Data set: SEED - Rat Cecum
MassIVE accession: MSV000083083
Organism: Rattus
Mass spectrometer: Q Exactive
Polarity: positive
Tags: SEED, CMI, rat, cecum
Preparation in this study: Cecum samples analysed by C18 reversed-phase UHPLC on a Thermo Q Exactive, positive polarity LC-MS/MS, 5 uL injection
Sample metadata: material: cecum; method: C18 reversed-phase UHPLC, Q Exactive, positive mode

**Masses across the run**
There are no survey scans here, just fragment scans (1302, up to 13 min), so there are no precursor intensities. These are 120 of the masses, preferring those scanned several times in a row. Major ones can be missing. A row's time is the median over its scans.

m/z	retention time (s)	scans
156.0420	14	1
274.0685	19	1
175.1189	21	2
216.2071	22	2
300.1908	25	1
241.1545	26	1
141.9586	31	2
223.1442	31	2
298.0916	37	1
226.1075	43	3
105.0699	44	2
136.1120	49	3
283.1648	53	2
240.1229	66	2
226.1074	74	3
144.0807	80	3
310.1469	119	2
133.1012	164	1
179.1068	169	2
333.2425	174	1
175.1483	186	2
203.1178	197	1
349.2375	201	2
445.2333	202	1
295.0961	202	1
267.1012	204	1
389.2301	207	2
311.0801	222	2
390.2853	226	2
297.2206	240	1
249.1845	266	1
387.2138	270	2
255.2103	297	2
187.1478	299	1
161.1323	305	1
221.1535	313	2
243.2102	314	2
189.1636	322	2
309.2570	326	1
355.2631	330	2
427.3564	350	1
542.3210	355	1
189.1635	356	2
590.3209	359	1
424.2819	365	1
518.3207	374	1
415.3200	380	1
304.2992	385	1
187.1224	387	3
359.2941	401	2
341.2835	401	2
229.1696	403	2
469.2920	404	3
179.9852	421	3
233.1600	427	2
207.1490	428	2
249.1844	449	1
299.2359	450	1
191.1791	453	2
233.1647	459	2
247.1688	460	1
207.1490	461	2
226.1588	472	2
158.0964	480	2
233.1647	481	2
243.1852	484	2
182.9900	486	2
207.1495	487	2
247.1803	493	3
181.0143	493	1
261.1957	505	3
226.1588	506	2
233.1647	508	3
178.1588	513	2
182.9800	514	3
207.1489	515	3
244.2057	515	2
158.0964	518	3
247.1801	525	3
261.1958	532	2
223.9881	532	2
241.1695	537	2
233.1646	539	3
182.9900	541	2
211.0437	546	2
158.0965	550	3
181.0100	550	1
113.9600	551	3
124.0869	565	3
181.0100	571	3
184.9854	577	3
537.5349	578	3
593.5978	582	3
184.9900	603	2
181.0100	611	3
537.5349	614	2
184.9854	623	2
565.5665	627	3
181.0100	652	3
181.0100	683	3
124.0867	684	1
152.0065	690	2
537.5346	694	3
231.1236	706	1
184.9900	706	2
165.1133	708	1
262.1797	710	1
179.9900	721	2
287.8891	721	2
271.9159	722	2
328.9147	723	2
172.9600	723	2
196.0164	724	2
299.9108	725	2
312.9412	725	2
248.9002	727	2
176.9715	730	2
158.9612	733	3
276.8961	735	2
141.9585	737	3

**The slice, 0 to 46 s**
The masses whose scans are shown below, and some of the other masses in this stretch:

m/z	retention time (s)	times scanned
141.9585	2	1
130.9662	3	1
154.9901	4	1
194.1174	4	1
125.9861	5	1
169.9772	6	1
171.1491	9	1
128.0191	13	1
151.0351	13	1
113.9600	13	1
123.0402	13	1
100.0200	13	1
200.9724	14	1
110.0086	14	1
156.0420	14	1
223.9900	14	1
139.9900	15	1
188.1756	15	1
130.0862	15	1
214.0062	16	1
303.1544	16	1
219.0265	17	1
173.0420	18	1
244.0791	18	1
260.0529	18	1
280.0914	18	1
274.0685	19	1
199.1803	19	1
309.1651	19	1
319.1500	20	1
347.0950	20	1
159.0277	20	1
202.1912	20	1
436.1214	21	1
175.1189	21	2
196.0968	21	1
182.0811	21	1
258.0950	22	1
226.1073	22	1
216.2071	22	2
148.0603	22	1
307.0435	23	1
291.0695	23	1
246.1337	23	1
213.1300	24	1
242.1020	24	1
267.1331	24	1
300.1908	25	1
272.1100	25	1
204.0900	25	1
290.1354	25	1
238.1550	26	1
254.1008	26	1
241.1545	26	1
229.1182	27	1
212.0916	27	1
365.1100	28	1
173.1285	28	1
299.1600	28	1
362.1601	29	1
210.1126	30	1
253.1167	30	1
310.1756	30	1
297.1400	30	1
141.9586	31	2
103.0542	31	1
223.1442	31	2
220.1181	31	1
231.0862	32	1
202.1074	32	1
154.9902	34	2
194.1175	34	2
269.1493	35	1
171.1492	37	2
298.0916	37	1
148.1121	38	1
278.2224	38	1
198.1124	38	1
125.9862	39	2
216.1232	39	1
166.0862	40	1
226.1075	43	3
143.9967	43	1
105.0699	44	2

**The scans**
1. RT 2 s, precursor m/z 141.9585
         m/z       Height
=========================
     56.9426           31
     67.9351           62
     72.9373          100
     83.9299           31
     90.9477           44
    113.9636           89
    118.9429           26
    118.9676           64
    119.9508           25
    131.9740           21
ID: Likely inorganic or metal-containing ion. Estimated probability 0.80.

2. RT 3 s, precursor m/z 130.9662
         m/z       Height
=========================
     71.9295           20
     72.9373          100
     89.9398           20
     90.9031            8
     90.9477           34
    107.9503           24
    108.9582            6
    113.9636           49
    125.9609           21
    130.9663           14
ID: Likely inorganic or metal-containing ion. Estimated probability 0.80.

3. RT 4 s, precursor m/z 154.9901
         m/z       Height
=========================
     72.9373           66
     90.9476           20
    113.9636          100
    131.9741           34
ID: Likely inorganic or metal-containing ion. Estimated probability 0.80.

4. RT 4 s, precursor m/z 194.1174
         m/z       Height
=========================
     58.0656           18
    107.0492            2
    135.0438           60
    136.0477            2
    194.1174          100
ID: [M]+ of C11H16NO2; best candidate, uncertain: (4-carboxyphenyl)methyl-trimethylazanium, C[N+](C)(C)Cc1ccc(C(=O)O)cc1. Estimated probability 0.58.
Possible structures for C11H16NO2 [M]+ (probability): (4-carboxyphenyl)methyl-trimethylazanium, C[N+](C)(C)Cc1ccc(C(=O)O)cc1, p=58% | (3-carboxyphenyl)methyl-trimethylazanium, C[N+](C)(C)Cc1cccc(C(=O)O)c1, p=6% | something else, p=36%
Assigned peaks: 194.1174 C11H16NO2+ precursor | 135.0438 C8H7O2+ | 58.0656 C3H8N+

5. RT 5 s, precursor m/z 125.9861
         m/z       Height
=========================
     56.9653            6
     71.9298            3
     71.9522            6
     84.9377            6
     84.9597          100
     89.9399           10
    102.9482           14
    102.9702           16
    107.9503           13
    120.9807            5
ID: Likely inorganic or metal-containing ion. Estimated probability 0.80.

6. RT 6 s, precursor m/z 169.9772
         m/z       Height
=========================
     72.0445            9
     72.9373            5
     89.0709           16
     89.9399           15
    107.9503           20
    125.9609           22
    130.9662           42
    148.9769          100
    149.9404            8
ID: Likely inorganic or metal-containing ion. Estimated probability 0.80.

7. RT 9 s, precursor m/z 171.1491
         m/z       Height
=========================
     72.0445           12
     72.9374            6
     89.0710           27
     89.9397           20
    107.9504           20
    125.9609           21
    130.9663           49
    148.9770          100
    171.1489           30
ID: Best ion formula, uncertain: C9H19N2O+. Some main peaks are unassigned, so the spectrum may be mixed.

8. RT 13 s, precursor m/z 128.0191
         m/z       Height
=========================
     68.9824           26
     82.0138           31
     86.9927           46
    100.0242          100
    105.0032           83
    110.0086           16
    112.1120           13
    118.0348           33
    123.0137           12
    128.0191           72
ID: Probably not a sample metabolite as such: magnesium adduct ion, MgC3H6NO3+. Estimated probability 0.73.

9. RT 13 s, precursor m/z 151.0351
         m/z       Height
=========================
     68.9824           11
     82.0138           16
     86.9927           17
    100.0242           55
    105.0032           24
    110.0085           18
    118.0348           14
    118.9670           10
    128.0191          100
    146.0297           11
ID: Probably not a sample metabolite as such: magnesium adduct ion, MgC5H7N2O2+. This scan alone may not settle the call. Estimated probability 0.77.

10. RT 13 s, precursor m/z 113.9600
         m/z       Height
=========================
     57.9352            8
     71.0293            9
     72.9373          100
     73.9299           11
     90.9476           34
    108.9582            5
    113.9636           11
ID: Likely inorganic or metal-containing ion. Estimated probability 0.80.

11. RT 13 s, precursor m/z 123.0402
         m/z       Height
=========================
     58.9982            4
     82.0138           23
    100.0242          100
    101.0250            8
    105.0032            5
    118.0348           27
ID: Probably not a sample metabolite as such: magnesium adduct ion, MgC4H7N2O+. Estimated probability 0.89.

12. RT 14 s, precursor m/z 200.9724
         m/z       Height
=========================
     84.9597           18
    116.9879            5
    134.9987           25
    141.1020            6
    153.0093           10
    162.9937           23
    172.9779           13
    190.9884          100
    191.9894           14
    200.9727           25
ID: Probably not a sample metabolite as such: calcium adduct ion, CaC8H3NO3+. Estimated probability 0.93.

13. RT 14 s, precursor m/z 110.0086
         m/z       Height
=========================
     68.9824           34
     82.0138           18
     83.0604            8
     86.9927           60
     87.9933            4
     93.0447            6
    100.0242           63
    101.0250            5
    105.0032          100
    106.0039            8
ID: Probably not a sample metabolite as such: magnesium adduct ion, MgC3H4NO2+. Estimated probability 0.96.

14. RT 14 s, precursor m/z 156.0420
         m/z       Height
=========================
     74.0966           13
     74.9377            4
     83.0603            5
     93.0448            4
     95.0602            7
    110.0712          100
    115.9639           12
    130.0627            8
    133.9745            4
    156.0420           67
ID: Likely inorganic or metal-containing ion. This scan alone may not settle the call. Estimated probability 0.78.

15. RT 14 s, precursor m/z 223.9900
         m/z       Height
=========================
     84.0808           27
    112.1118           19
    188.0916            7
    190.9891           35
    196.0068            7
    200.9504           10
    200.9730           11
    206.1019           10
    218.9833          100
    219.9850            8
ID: Likely metal adduct ion. Estimated probability 0.58.

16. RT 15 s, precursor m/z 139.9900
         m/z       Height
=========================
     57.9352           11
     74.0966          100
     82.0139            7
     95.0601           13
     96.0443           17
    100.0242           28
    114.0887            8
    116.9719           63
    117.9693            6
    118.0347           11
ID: Likely inorganic or metal-containing ion. Estimated probability 0.80.

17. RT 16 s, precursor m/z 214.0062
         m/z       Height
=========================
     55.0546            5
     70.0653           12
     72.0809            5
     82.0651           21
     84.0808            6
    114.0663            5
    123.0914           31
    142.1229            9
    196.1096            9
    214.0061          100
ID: No formula scored well. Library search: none.

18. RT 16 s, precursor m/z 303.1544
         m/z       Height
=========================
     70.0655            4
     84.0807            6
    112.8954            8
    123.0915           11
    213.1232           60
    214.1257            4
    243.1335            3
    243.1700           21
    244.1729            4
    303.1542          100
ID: Precursor loses C6H12O6 to 123.0915. Tentative formulas, best first: C13H23N2O6+ 0.87. The first would be C13H22N2O6 as [M+H]+. If C13H23N2O6+: assigned product ions: 243.1335 C11H19N2O4+, 213.1232 C10H17N2O3+, 123.0915 C7H11N2+, 84.0807 C5H10N+, 70.0655 C4H8N+. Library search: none.

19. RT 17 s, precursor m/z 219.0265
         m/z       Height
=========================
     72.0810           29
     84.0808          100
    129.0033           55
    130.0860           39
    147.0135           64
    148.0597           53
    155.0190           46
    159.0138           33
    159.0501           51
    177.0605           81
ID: No formula scored well. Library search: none.

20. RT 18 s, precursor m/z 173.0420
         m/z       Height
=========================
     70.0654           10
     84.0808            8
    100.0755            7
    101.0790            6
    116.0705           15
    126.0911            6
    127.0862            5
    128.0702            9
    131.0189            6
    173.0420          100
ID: No formula scored well. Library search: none.

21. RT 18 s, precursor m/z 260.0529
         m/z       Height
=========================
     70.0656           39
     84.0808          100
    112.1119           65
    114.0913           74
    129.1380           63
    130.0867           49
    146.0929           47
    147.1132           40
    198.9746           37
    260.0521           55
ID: Best ion formula, uncertain: C11H11NNaO5+. This ion alone may not settle the call. Some main peaks are unassigned, so the spectrum may be mixed.

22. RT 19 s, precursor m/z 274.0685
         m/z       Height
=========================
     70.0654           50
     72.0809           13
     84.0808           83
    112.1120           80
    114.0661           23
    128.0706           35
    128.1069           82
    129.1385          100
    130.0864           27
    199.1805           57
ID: Best ion formula, uncertain: C9H17KNO6+. This ion alone may not settle the call. Estimated probability 0.72.
Assigned peaks: 130.0864 C6H12NO2+ | 128.1069 C7H14NO+ | 128.0706 C6H10NO2+ | 112.1120 C7H14N+ | 84.0808 C5H10N+ | 72.0809 C4H10N+ | 70.0654 C4H8N+

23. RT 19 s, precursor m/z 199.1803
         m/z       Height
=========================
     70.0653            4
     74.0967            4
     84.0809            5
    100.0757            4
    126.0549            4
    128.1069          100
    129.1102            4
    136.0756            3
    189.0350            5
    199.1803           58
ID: Best ion formula, uncertain: C11H23N2O+. Estimated probability 0.69.
Assigned peaks: 199.1803 C11H23N2O+ precursor | 128.1069 C7H14NO+ | 84.0809 C5H10N+ | 74.0967 C4H12N+ | 70.0653 C4H8N+

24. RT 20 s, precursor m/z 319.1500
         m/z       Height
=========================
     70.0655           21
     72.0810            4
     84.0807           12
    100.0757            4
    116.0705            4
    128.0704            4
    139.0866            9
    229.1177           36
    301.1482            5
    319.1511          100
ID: Precursor loses C6H12O6 to 139.0866, C8H13NO5 to 116.0705. Fragments with one fitting formula: 139.0866 C7H11N2O+, 128.0704 C6H10NO2+, 116.0705 C5H10NO2+, 100.0757 C5H10NO+, 84.0807 C5H10N+, 72.0810 C4H10N+, 70.0655 C4H8N+. Often a marker: 84.0807 (lysine or pipecolate immonium), 70.0655 (proline immonium); isomers are possible. Tentative formulas, best first: C13H23N2O7+ 0.30. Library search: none.

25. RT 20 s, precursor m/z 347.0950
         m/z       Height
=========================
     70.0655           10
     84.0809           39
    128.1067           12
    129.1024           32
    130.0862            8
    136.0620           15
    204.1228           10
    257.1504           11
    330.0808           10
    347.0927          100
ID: Fragments with one fitting formula: 136.0620 C5H6N5+, 130.0862 C6H12NO2+, 129.1024 C6H13N2O+, 128.1067 C7H14NO+, 84.0809 C5H10N+, 70.0655 C4H8N+. Often a marker: 136.0620 (protonated adenine), 84.0809 (lysine or pipecolate immonium), 70.0655 (proline immonium); isomers are possible. No formula scored well. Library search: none.

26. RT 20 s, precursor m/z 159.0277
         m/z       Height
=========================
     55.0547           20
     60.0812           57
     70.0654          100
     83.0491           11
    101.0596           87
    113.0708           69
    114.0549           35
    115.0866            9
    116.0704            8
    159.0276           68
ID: Best ion formula, uncertain: C5H4N4NaO+. May be an in-source fragment. Some main peaks are unassigned, so the spectrum may be mixed.

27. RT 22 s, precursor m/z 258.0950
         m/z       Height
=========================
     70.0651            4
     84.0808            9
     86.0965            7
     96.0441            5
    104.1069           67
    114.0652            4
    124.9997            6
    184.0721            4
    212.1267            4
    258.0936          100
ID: Best ion formula, uncertain: C9H17NNaO6+. This ion alone may not settle the call. Estimated probability 0.66.
Assigned peaks: 258.0936 C9H17NNaO6+ precursor | 104.1069 C5H14NO+ | 96.0441 C5H6NO+ | 86.0965 C5H12N+ | 84.0808 C5H10N+ | 70.0651 C4H8N+

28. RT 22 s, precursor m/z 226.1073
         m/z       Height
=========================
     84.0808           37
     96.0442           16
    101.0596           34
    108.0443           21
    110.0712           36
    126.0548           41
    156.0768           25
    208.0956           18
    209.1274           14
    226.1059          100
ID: C11H16NO4+; most likely C11H15NO4 as [M+H]+. No structure assigned. Estimated probability 0.83.
Assigned peaks: 226.1059 C11H16NO4+ precursor | 126.0548 C6H8NO2+ | 108.0443 C6H6NO+ | 101.0596 C5H9O2+ | 96.0442 C5H6NO+ | 84.0808 C5H10N+

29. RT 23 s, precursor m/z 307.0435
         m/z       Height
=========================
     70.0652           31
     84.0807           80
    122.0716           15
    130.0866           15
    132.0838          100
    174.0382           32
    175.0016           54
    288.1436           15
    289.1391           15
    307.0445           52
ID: Precursor loses C5H8O4 to 175.0016. Fragments with one fitting formula: 130.0866 C6H12NO2+, 122.0716 C6H8N3+, 84.0807 C5H10N+, 70.0652 C4H8N+. Often a marker: 84.0807 (lysine or pipecolate immonium), 70.0652 (proline immonium); isomers are possible. No formula scored well. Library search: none.

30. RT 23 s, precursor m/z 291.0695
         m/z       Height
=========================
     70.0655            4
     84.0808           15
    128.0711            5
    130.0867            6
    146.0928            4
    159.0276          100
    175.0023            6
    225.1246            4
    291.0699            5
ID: [M+Na]+ of C10H12N4O5, probably Inosine, O=c1nc[nH]c2c1ncn2C1OC(CO)C(O)C1O. Estimated probability 0.78. Class: Purine nucleosides.
Possible structures for C10H12N4O5 [M+Na]+ (probability): Inosine, O=c1nc[nH]c2c1ncn2C1OC(CO)C(O)C1O, p=78% | something else, p=22%
Assigned peaks: 291.0699 C10H12N4NaO5+ precursor | 159.0276 C5H4N4NaO+ | 128.0711 C6H10NO2+ | 84.0808 C5H10N+ | 70.0655 C4H8N+

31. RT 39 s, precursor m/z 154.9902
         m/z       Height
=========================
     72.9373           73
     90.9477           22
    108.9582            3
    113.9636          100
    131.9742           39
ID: Likely inorganic or metal-containing ion. Estimated probability 0.80.

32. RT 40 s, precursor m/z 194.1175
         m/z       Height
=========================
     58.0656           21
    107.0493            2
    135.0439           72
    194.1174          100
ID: [M]+ of C11H16NO2; best candidate, uncertain: (4-carboxyphenyl)methyl-trimethylazanium, C[N+](C)(C)Cc1ccc(C(=O)O)cc1. Estimated probability 0.58.
Possible structures for C11H16NO2 [M]+ (probability): (4-carboxyphenyl)methyl-trimethylazanium, C[N+](C)(C)Cc1ccc(C(=O)O)cc1, p=58% | (3-carboxyphenyl)methyl-trimethylazanium, C[N+](C)(C)Cc1cccc(C(=O)O)c1, p=6% | something else, p=36%
Assigned peaks: 194.1174 C11H16NO2+ precursor | 135.0439 C8H7O2+ | 58.0656 C3H8N+

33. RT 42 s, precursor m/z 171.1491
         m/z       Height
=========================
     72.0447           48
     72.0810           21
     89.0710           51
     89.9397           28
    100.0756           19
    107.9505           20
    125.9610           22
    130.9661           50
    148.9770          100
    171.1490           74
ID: Best ion formula, uncertain: C9H19N2O+.

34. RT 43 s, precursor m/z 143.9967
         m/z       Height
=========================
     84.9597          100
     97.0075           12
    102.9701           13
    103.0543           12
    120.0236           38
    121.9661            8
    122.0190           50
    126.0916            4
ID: Likely inorganic or metal-containing ion. This scan alone may not settle the call. Estimated probability 0.78.

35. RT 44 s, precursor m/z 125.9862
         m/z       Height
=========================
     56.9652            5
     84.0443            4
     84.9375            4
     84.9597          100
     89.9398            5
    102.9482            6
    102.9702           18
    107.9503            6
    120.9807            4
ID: Likely inorganic or metal-containing ion. Estimated probability 0.80.

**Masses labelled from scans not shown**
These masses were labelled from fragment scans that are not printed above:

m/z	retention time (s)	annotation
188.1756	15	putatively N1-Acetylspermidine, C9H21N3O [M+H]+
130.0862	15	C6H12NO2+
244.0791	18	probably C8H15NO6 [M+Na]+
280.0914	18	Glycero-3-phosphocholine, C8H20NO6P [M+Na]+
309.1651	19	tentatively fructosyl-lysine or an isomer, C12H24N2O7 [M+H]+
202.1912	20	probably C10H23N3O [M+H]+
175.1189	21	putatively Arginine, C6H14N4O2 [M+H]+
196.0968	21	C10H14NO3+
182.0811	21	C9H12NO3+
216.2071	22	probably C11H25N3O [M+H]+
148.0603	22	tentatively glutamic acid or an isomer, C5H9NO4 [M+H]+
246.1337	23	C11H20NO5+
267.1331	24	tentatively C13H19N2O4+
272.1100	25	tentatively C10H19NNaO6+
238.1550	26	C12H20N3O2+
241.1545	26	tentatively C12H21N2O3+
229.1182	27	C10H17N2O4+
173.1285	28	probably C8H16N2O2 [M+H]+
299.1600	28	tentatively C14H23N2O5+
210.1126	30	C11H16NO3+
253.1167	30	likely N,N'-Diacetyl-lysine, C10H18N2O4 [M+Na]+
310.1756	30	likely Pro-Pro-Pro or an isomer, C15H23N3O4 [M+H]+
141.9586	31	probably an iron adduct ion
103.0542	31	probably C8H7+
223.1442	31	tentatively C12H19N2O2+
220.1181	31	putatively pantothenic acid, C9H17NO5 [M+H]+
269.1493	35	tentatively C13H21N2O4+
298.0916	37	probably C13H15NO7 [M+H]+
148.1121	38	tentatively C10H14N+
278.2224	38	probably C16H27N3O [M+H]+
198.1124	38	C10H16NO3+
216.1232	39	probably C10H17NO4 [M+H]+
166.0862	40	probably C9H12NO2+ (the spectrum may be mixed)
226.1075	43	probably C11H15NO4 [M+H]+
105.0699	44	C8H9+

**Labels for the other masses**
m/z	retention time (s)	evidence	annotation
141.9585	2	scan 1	probably an inorganic or metal-containing ion
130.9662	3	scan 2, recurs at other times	probably an inorganic or metal-containing ion (perhaps background, or a peak's tail)
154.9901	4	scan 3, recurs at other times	probably an inorganic or metal-containing ion (perhaps background, or a peak's tail)
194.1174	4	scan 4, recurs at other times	tentatively (4-carboxyphenyl)methyl-trimethylazanium, C11H16NO2 [M]+, usually a lab contaminant (perhaps background, or a peak's tail)
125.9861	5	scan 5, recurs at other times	probably an inorganic or metal-containing ion (perhaps background, or a peak's tail)
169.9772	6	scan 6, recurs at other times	probably an inorganic or metal-containing ion (perhaps background, or a peak's tail)
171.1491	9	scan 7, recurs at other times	tentatively C9H19N2O+ (the spectrum may be mixed) (perhaps background, or a peak's tail)
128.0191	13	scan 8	probably a magnesium adduct ion
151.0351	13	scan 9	probably a magnesium adduct ion
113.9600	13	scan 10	probably an inorganic or metal-containing ion
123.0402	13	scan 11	probably a magnesium adduct ion
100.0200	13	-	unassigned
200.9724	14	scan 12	probably a calcium adduct ion
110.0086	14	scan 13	probably a magnesium adduct ion
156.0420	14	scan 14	probably an inorganic or metal-containing ion
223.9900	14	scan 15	probably a metal adduct ion
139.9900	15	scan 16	probably an inorganic or metal-containing ion
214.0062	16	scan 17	unassigned
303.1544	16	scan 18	unassigned
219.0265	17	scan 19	unassigned
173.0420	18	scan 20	unassigned
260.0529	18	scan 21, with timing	tentatively C11H11NNaO5+ (the spectrum may be mixed), though it may just be [M+K]+ of the molecule that gives 244.0791 (C8H15NO6)
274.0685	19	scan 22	tentatively C9H17KNO6+
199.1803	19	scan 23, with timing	probably [M+H-NH3]+ of the molecule that gives 216.2071 (C11H25N3O)
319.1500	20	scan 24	unassigned
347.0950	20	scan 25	unassigned
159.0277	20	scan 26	tentatively C5H4N4NaO+ (the spectrum may be mixed)
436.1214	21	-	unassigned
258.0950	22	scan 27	tentatively C9H17NNaO6+
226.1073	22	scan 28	probably C11H15NO4 [M+H]+
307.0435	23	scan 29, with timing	probably [M+K]+ of the molecule that gives 291.0695 (likely Inosine)
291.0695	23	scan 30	likely Inosine, C10H12N4O5 [M+Na]+
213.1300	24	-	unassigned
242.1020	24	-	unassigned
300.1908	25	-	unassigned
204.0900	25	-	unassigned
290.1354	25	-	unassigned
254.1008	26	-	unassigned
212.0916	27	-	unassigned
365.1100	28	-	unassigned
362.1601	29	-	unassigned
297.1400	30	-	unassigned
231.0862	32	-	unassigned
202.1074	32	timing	probably [M+H-H2O]+ of the molecule that gives 220.1181 (putatively pantothenic acid)
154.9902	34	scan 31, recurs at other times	probably an inorganic or metal-containing ion (perhaps background, or a peak's tail)
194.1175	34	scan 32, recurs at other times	tentatively (4-carboxyphenyl)methyl-trimethylazanium, C11H16NO2 [M]+, usually a lab contaminant (perhaps background, or a peak's tail)
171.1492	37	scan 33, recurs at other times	tentatively C9H19N2O+ (perhaps background, or a peak's tail)
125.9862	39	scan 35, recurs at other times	probably an inorganic or metal-containing ion (perhaps background, or a peak's tail)
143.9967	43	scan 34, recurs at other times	probably an inorganic or metal-containing ion (perhaps background, or a peak's tail)

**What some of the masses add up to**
- At 22 s, 2 masses probably come from one molecule, C11H25N3O: 216.2071 [M+H]+ and 199.1803 [M+H-NH3]+.
- At 23 s, 2 masses probably come from one molecule, likely Inosine (C10H12N4O5): 291.0695 [M+Na]+ and 307.0435 [M+K]+.
- At 31 s, 2 masses probably come from one molecule, putatively pantothenic acid (C9H17NO5): 220.1181 [M+H]+ and 202.1074 [M+H-H2O]+.